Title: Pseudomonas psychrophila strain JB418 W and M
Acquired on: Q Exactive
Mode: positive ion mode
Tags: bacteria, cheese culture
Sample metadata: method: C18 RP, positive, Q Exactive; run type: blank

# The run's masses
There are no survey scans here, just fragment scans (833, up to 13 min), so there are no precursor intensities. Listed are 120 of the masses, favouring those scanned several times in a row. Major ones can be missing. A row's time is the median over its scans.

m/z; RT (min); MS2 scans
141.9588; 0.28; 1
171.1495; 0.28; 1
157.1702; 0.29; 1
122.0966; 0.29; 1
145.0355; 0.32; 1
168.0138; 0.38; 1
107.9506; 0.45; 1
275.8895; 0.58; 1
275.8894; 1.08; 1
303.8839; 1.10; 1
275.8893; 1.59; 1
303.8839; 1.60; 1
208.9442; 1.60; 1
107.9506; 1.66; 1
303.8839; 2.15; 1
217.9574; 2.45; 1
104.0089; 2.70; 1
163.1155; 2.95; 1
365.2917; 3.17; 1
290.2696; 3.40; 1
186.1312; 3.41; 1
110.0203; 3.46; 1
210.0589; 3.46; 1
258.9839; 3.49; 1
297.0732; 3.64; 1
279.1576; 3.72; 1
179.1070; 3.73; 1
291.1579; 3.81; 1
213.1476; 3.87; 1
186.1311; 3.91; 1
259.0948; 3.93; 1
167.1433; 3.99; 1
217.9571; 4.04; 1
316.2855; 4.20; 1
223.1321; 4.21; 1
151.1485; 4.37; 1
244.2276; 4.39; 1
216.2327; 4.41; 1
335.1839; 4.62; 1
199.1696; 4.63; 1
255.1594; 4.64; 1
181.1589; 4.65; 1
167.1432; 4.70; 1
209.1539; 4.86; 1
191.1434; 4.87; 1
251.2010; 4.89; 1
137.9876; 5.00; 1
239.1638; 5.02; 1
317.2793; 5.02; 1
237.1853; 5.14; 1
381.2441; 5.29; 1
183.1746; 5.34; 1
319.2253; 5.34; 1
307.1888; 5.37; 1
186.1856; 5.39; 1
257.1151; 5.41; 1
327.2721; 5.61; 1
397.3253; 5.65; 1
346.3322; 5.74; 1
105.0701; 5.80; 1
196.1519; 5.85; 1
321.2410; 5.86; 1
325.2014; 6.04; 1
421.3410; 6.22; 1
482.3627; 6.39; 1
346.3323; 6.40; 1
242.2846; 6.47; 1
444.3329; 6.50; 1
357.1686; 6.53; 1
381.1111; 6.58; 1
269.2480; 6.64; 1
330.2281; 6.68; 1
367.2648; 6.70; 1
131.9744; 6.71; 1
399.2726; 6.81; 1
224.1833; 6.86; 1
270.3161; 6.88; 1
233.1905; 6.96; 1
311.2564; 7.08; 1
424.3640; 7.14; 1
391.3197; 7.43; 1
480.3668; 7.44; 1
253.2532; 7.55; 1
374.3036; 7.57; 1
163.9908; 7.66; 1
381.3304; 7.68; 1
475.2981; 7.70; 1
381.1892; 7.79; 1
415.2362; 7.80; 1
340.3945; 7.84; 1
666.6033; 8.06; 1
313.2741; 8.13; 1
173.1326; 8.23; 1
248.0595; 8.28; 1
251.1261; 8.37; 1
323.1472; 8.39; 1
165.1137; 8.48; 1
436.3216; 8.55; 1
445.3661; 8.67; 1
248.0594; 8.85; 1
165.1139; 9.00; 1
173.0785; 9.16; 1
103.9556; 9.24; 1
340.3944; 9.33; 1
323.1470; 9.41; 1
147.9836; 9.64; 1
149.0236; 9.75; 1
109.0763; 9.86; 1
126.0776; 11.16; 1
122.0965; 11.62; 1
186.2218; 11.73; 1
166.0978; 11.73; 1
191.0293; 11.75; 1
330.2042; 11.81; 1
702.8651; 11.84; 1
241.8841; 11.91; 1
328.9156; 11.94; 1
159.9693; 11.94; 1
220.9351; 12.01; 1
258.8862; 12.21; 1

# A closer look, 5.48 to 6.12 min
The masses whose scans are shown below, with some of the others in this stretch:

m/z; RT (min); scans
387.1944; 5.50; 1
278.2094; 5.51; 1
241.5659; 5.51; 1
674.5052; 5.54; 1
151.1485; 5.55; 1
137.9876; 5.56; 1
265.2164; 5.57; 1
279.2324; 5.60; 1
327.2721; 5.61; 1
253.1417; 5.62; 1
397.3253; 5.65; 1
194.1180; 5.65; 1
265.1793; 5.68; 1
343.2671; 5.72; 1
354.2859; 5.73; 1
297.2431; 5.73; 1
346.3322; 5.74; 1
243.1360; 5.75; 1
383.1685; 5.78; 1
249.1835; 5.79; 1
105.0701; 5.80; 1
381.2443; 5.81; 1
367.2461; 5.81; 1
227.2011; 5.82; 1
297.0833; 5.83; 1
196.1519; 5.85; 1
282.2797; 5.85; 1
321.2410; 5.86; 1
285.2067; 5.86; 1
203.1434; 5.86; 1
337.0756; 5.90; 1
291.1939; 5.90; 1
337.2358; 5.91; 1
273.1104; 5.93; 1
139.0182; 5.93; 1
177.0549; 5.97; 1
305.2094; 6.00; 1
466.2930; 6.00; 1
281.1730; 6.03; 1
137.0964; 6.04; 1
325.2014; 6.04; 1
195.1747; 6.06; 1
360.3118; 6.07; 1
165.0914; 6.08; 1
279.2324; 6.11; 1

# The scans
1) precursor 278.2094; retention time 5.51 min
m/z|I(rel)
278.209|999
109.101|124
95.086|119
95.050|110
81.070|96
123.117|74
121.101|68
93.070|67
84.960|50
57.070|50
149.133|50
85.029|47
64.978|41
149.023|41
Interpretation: Low-mass fragments fit 123.117 C9H15+, 109.101 C8H13+, 95.086 C7H11+, 85.029 C4H5O2+, 81.070 C6H9+.

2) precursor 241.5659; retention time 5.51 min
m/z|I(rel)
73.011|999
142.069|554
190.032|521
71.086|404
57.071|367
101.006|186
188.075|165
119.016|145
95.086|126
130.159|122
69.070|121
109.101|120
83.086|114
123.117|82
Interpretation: No annotation.

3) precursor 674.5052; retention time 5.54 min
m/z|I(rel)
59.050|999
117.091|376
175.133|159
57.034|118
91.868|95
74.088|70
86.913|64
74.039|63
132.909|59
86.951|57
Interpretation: C33H68O12, seen as [M+NH4]+; assigned to PPG (11), CC(O)COC(C)COC(C)COC(C)COC(C)COC(C)COC(C)COC(C)COC(C)COC(C)COC(C)CO. (p = 0.91).
Assigned peaks: 57.034 C3H5O+ | 59.050 C3H7O+ | 117.091 C6H13O2+ | 175.133 C9H19O3+
Possible structures for C33H68O12 [M+NH4]+ (probability): PPG (11), CC(O)COC(C)COC(C)COC(C)COC(C)COC(C)COC(C)COC(C)COC(C)COC(C)COC(C)CO (0.91) | not listed (0.09)

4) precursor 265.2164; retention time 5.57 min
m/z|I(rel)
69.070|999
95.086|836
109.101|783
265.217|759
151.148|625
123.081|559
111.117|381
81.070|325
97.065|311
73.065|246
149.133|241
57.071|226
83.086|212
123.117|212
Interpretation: Ion formula C17H29O2+; adduct and structure open. (p = 1.00).
Assigned peaks: 57.071 C4H9+ | 69.070 C5H9+ | 73.065 C4H9O+ | 81.070 C6H9+ | 83.086 C6H11+ | 95.086 C7H11+ | 97.065 C6H9O+ | 109.101 C8H13+ | 111.117 C8H15+ | 123.081 C8H11O+ | 123.117 C9H15+ | 149.133 C11H17+ | 151.148 C11H19+ | 265.217 C17H29O2+ (precursor)

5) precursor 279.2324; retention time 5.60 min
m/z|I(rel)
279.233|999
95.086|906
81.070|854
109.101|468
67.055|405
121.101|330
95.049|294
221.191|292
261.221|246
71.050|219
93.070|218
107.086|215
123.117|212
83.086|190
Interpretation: Ion formula C18H31O2+; adduct and structure open. (p = 1.00).
Assigned peaks: 67.055 C5H7+ | 71.050 C4H7O+ | 81.070 C6H9+ | 83.086 C6H11+ | 93.070 C7H9+ | 95.049 C6H7O+ | 95.086 C7H11+ | 107.086 C8H11+ | 109.101 C8H13+ | 121.101 C9H13+ | 123.117 C9H15+ | 221.191 C15H25O+ (C3H6O lost) | 261.221 C18H29O+ (H2O lost) | 279.233 C18H31O2+ (precursor)

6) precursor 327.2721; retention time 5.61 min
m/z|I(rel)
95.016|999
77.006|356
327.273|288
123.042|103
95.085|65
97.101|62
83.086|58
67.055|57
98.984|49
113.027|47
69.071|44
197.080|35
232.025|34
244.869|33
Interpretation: Low-mass fragments fit 97.101 C7H13+, 95.085 C7H11+, 83.086 C6H11+, 67.055 C5H7+.

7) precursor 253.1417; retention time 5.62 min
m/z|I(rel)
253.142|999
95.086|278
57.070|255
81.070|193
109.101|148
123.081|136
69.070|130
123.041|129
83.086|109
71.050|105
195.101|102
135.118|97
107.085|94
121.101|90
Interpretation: Best ion formula, uncertain: C12H22NaO4+. The call may need more than this one scan. (p = 0.77).
Assigned peaks: 57.070 C4H9+ | 69.070 C5H9+ | 71.050 C4H7O+ | 81.070 C6H9+ | 83.086 C6H11+ | 95.086 C7H11+ | 107.085 C8H11+ | 109.101 C8H13+ | 121.101 C9H13+ | 123.041 C5H8NaO2+ | 123.081 C8H11O+ | 135.118 C10H15+ | 253.142 C12H22NaO4+ (precursor)

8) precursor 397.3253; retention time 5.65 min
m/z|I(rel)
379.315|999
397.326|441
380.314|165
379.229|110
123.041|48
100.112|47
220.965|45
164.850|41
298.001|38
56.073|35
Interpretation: Precursor loses H2O to 379.315. Ranked ion formulas (unconfirmed): C23H45N2OS+, score 0.16.

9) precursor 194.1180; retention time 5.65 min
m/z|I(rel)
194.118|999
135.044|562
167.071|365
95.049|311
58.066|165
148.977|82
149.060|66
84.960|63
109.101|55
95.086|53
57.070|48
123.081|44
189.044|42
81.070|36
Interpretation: Ion formula C11H16NO2+; adduct and structure open. (p = 0.96).
Assigned peaks: 57.070 C4H9+ | 58.066 C3H8N+ | 81.070 C6H9+ | 95.049 C6H7O+ (C5H9NO lost) | 95.086 C7H11+ (C4H5NO2 lost) | 109.101 C8H13+ (C3H3NO2 lost) | 123.081 C8H11O+ (C3H5NO lost) | 135.044 C8H7O2+ (C3H9N lost) | 149.060 C9H9O2+ (C2H7N lost) | 194.118 C11H16NO2+ (precursor)

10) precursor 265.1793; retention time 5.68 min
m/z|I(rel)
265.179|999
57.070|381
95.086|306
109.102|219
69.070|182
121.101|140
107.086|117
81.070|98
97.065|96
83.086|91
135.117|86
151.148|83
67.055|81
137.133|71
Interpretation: Ion formula C16H25O3+; adduct and structure open. (p = 1.00).
Assigned peaks: 57.070 C4H9+ | 67.055 C5H7+ | 69.070 C5H9+ | 81.070 C6H9+ | 83.086 C6H11+ | 95.086 C7H11+ | 97.065 C6H9O+ | 107.086 C8H11+ | 109.102 C8H13+ | 121.101 C9H13+ | 135.117 C10H15+ | 137.133 C10H17+ | 151.148 C11H19+ | 265.179 C16H25O3+ (precursor)

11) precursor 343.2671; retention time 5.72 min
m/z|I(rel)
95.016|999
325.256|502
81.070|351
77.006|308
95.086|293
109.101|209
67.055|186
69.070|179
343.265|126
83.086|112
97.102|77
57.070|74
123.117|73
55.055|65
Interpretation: Best ion formula, uncertain: C20H39O2S+. (p = 0.62).
Assigned peaks: 55.055 C4H7+ | 57.070 C4H9+ | 67.055 C5H7+ | 69.070 C5H9+ | 77.006 C2H5OS+ | 81.070 C6H9+ | 83.086 C6H11+ | 95.016 C2H7O2S+ | 95.086 C7H11+ | 97.102 C7H13+ | 109.101 C8H13+ | 123.117 C9H15+ | 325.256 C20H37OS+ (H2O lost) | 343.265 C20H39O2S+ (precursor)
Possible structures for C20H38O2S [M+H]+ (probability): CCCCCC=CCC=CCCCCCCCCS(=O)CCO (in silico) (0.16) | not listed (0.84)

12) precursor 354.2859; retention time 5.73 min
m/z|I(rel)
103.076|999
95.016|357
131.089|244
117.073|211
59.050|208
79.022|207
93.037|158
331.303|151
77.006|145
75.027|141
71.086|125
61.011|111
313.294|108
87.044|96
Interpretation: Ion formula C17H40NO6+; adduct and structure open. This scan alone may not settle the call. Much of the strong signal is not assigned to this ion.

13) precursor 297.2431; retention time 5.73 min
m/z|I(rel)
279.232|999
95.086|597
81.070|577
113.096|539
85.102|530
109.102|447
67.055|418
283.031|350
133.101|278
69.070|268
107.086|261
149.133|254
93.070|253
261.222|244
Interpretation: Ion formula C18H33O3+; adduct and structure open. (p = 1.00).
Assigned peaks: 67.055 C5H7+ | 69.070 C5H9+ | 81.070 C6H9+ | 85.102 C6H13+ | 93.070 C7H9+ | 95.086 C7H11+ | 107.086 C8H11+ | 109.102 C8H13+ | 113.096 C7H13O+ | 133.101 C10H13+ | 149.133 C11H17+ | 261.222 C18H29O+ (2 H2O lost) | 279.232 C18H31O2+ (H2O lost)

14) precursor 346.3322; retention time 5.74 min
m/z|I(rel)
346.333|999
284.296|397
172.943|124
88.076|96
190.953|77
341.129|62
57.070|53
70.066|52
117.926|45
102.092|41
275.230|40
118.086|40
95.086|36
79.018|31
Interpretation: Best ion formula, uncertain: C20H44NO3+. (p = 0.80).
Assigned peaks: 57.070 C4H9+ | 70.066 C4H8N+ | 88.076 C4H10NO+ | 95.086 C7H11+ | 102.092 C5H12NO+ | 118.086 C5H12NO2+ | 284.296 C18H38NO+ (C2H6O2 lost) | 346.333 C20H44NO3+ (precursor)
Possible structures for C20H43NO3 [M+H]+ (probability): 2-[2-(2-hydroxyethoxy)ethyl-tetradecylamino]ethanol, CCCCCCCCCCCCCCN(CCO)CCOCCO (0.11) | not listed (0.89)

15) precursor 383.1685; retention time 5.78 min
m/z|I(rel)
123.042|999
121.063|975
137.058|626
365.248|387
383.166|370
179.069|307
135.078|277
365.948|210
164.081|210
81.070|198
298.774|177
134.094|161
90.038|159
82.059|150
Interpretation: Ranked ion formulas (unconfirmed): C17H28NaO8+, score 0.48.

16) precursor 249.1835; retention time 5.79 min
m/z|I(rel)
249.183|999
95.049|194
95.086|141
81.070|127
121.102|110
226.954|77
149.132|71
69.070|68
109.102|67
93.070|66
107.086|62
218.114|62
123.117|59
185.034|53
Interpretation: Low-mass fragments fit 149.132 C11H17+, 123.117 C9H15+, 121.102 C9H13+, 109.102 C8H13+, 107.086 C8H11+, 95.086 C7H11+, 95.049 C6H7O+, 93.070 C7H9+, 81.070 C6H9+, 69.070 C5H9+.

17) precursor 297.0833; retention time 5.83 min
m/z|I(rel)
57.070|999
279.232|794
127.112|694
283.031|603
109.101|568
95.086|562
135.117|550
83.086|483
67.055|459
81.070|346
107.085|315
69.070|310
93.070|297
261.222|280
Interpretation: Low-mass fragments fit 107.085 C8H11+, 95.086 C7H11+, 93.070 C7H9+, 83.086 C6H11+, 81.070 C6H9+, 69.070 C5H9+, 67.055 C5H7+.

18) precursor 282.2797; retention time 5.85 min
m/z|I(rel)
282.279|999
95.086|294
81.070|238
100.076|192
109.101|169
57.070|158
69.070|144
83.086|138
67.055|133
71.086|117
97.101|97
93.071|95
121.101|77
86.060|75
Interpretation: Ion formula C18H36NO+; adduct and structure open. (p = 0.99).
Assigned peaks: 57.070 C4H9+ | 67.055 C5H7+ | 69.070 C5H9+ | 71.086 C5H11+ | 81.070 C6H9+ | 83.086 C6H11+ | 86.060 C4H8NO+ | 93.071 C7H9+ | 95.086 C7H11+ | 97.101 C7H13+ | 100.076 C5H10NO+ | 109.101 C8H13+ | 121.101 C9H13+ | 282.279 C18H36NO+ (precursor)

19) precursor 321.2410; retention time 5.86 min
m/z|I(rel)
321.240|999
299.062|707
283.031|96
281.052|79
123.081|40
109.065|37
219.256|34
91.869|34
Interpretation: Low-mass fragments fit 123.081 C8H11O+, 109.065 C7H9O+.

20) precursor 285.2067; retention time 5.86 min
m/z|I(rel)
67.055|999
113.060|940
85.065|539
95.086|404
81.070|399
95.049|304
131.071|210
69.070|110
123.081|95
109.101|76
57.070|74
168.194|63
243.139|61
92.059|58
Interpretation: Ion formula C16H29O4+; adduct and structure open. (p = 1.00).
Assigned peaks: 57.070 C4H9+ | 67.055 C5H7+ | 69.070 C5H9+ | 81.070 C6H9+ | 85.065 C5H9O+ | 95.049 C6H7O+ | 95.086 C7H11+ | 109.101 C8H13+ | 113.060 C6H9O2+ | 123.081 C8H11O+ | 131.071 C6H11O3+

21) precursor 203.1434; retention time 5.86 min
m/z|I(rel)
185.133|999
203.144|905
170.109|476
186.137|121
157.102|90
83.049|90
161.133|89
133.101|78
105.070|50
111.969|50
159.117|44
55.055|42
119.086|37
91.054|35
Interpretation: Ion formula C14H19O+; adduct and structure open. (p = 1.00).
Assigned peaks: 55.055 C4H7+ | 83.049 C5H7O+ | 105.070 C8H9+ (C6H10O lost) | 133.101 C10H13+ (C4H6O lost) | 157.102 C12H13+ (C2H6O lost) | 159.117 C12H15+ (C2H4O lost) | 161.133 C12H17+ (C2H2O lost) | 170.109 C13H14+• | 185.133 C14H17+ (H2O lost) | 203.144 C14H19O+ (precursor)

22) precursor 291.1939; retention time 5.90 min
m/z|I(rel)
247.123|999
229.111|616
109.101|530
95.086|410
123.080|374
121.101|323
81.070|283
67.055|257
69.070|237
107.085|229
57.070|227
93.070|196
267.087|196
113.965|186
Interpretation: Low-mass fragments fit 123.080 C8H11O+, 121.101 C9H13+, 109.101 C8H13+, 107.085 C8H11+, 95.086 C7H11+, 93.070 C7H9+, 81.070 C6H9+, 69.070 C5H9+, 67.055 C5H7+, 57.070 C4H9+.

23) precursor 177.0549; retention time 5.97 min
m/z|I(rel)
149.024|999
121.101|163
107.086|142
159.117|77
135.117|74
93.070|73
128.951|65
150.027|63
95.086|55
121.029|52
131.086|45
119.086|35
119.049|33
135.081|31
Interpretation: Ion formula C10H9O3+; adduct and structure open. (p = 0.96).
Assigned peaks: 93.070 C7H9+ (C3O3 lost) | 121.029 C7H5O2+ (C3H4O lost) | 149.024 C8H5O3+ (C2H4 lost)

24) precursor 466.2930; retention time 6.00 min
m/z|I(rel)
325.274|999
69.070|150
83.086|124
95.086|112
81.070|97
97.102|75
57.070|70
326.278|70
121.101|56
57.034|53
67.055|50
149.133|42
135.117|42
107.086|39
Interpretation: [M+H]+ of LPE 17:1, C22H44NO7P (rule-based lipid annotation).
Assigned peaks: 57.034 C3H5O+ | 57.070 C4H9+ | 67.055 C5H7+ | 69.070 C5H9+ | 81.070 C6H9+ | 83.086 C6H11+ | 95.086 C7H11+ | 97.102 C7H13+ | 121.101 C9H13+ | 135.117 C10H15+ | 149.133 C11H17+ | 325.274 C20H37O3+

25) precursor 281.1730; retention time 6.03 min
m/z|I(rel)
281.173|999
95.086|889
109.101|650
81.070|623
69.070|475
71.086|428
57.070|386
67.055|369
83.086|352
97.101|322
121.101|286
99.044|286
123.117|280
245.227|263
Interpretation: Best ion formula, uncertain: C14H26NaO4+. (p = 0.76).
Assigned peaks: 57.070 C4H9+ | 67.055 C5H7+ | 69.070 C5H9+ | 71.086 C5H11+ | 81.070 C6H9+ | 83.086 C6H11+ | 95.086 C7H11+ | 97.101 C7H13+ | 99.044 C5H7O2+ | 109.101 C8H13+ | 121.101 C9H13+ | 123.117 C9H15+ | 281.173 C14H26NaO4+ (precursor)

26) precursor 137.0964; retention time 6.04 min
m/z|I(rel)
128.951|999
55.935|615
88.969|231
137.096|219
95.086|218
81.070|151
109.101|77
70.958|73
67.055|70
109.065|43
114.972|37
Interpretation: Best ion formula, uncertain: C9H13O+. Much of the strong signal is not assigned to this ion.

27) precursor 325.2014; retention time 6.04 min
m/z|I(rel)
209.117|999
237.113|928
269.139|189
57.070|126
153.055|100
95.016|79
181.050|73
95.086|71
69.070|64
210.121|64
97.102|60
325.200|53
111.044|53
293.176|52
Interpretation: Ion C18H29O5+, likely [M+H]+ of C18H28O5; structure open. (p = 0.80).
Assigned peaks: 57.070 C4H9+ | 69.070 C5H9+ | 95.086 C7H11+ | 97.102 C7H13+ | 111.044 C6H7O2+ | 153.055 C8H9O3+ | 181.050 C9H9O4+ | 209.117 C12H17O3+ | 237.113 C13H17O4+ (C5H12O lost) | 269.139 C14H21O5+ (C4H8 lost) | 293.176 C17H25O4+ (CH4O lost) | 325.200 C18H29O5+ (precursor)

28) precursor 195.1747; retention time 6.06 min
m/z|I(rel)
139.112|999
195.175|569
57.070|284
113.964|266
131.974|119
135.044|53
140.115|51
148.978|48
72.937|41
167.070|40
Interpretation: Ion C13H23O+, likely [M+H]+ of C13H22O; structure open. (p = 0.95).
Assigned peaks: 57.070 C4H9+ | 139.112 C9H15O+ (C4H8 lost) | 195.175 C13H23O+ (precursor)

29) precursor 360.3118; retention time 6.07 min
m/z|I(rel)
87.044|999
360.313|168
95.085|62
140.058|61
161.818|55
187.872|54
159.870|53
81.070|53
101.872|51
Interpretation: Ranked ion formulas (unconfirmed): C20H42NO4+, score 0.73. Assuming C20H42NO4+: assigned ions: 95.085 C7H11+, 87.044 C4H7O2+, 81.070 C6H9+.

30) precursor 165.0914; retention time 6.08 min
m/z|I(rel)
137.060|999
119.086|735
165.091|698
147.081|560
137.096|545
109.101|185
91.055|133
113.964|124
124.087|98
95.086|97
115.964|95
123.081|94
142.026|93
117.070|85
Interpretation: Ion formula C10H13O2+; adduct and structure open. May be an in-source fragment. (p = 1.00).
Assigned peaks: 91.055 C7H7+ (C3H6O2 lost) | 95.086 C7H11+ (C3H2O2 lost) | 109.101 C8H13+ (C2O2 lost) | 117.070 C9H9+ (CH4O2 lost) | 119.086 C9H11+ (CH2O2 lost) | 123.081 C8H11O+ (C2H2O lost) | 137.060 C8H9O2+ (C2H4 lost) | 137.096 C9H13O+ (CO lost) | 147.081 C10H11O+ (H2O lost) | 165.091 C10H13O2+ (precursor)

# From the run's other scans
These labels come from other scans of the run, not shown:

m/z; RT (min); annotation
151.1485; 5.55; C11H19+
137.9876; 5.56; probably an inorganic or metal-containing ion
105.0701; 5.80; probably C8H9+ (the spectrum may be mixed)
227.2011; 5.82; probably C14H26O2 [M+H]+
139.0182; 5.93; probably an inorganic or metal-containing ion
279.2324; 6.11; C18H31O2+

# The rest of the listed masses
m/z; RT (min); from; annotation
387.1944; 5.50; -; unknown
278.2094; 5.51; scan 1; unknown
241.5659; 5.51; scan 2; unknown
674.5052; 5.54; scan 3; PPG (11), C33H68O12 [M+NH4]+, usually a lab contaminant
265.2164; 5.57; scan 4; C17H29O2+
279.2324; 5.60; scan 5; C18H31O2+
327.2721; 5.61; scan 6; unknown
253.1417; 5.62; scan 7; tentatively C12H22NaO4+
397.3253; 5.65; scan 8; unknown
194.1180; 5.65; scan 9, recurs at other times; C11H16NO2+ (perhaps background, or a peak's tail)
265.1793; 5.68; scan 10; C16H25O3+
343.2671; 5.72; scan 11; tentatively C20H39O2S+
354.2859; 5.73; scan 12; probably C17H40NO6+ (the spectrum may be mixed)
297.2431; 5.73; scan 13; C18H33O3+
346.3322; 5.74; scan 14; tentatively C20H44NO3+
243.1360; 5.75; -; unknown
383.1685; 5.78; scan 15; unknown
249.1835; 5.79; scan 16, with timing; probably [M+Na]+ of the molecule that gives 227.2011 (C14H26O2)
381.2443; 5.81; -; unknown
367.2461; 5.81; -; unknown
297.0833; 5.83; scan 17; unknown
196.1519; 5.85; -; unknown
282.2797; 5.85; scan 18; C18H36NO+
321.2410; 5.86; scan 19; unknown
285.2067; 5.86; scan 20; C16H29O4+
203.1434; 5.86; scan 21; C14H19O+
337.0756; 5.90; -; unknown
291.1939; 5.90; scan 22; unknown
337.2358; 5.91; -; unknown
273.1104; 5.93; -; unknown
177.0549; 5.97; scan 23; C10H9O3+
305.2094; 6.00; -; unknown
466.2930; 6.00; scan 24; LPE 17:1, C22H44NO7P [M+H]+
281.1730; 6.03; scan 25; tentatively C14H26NaO4+
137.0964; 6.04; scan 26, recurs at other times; tentatively C9H13O+ (the spectrum may be mixed) (perhaps background, or a peak's tail)
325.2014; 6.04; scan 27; probably C18H28O5 [M+H]+
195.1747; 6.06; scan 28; probably C13H22O [M+H]+
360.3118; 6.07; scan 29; unknown
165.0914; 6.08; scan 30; C10H13O2+

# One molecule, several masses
- At 5.82 min, 2 masses probably come from one molecule, C14H26O2: 227.2011 [M+H]+ and 249.1835 [M+Na]+.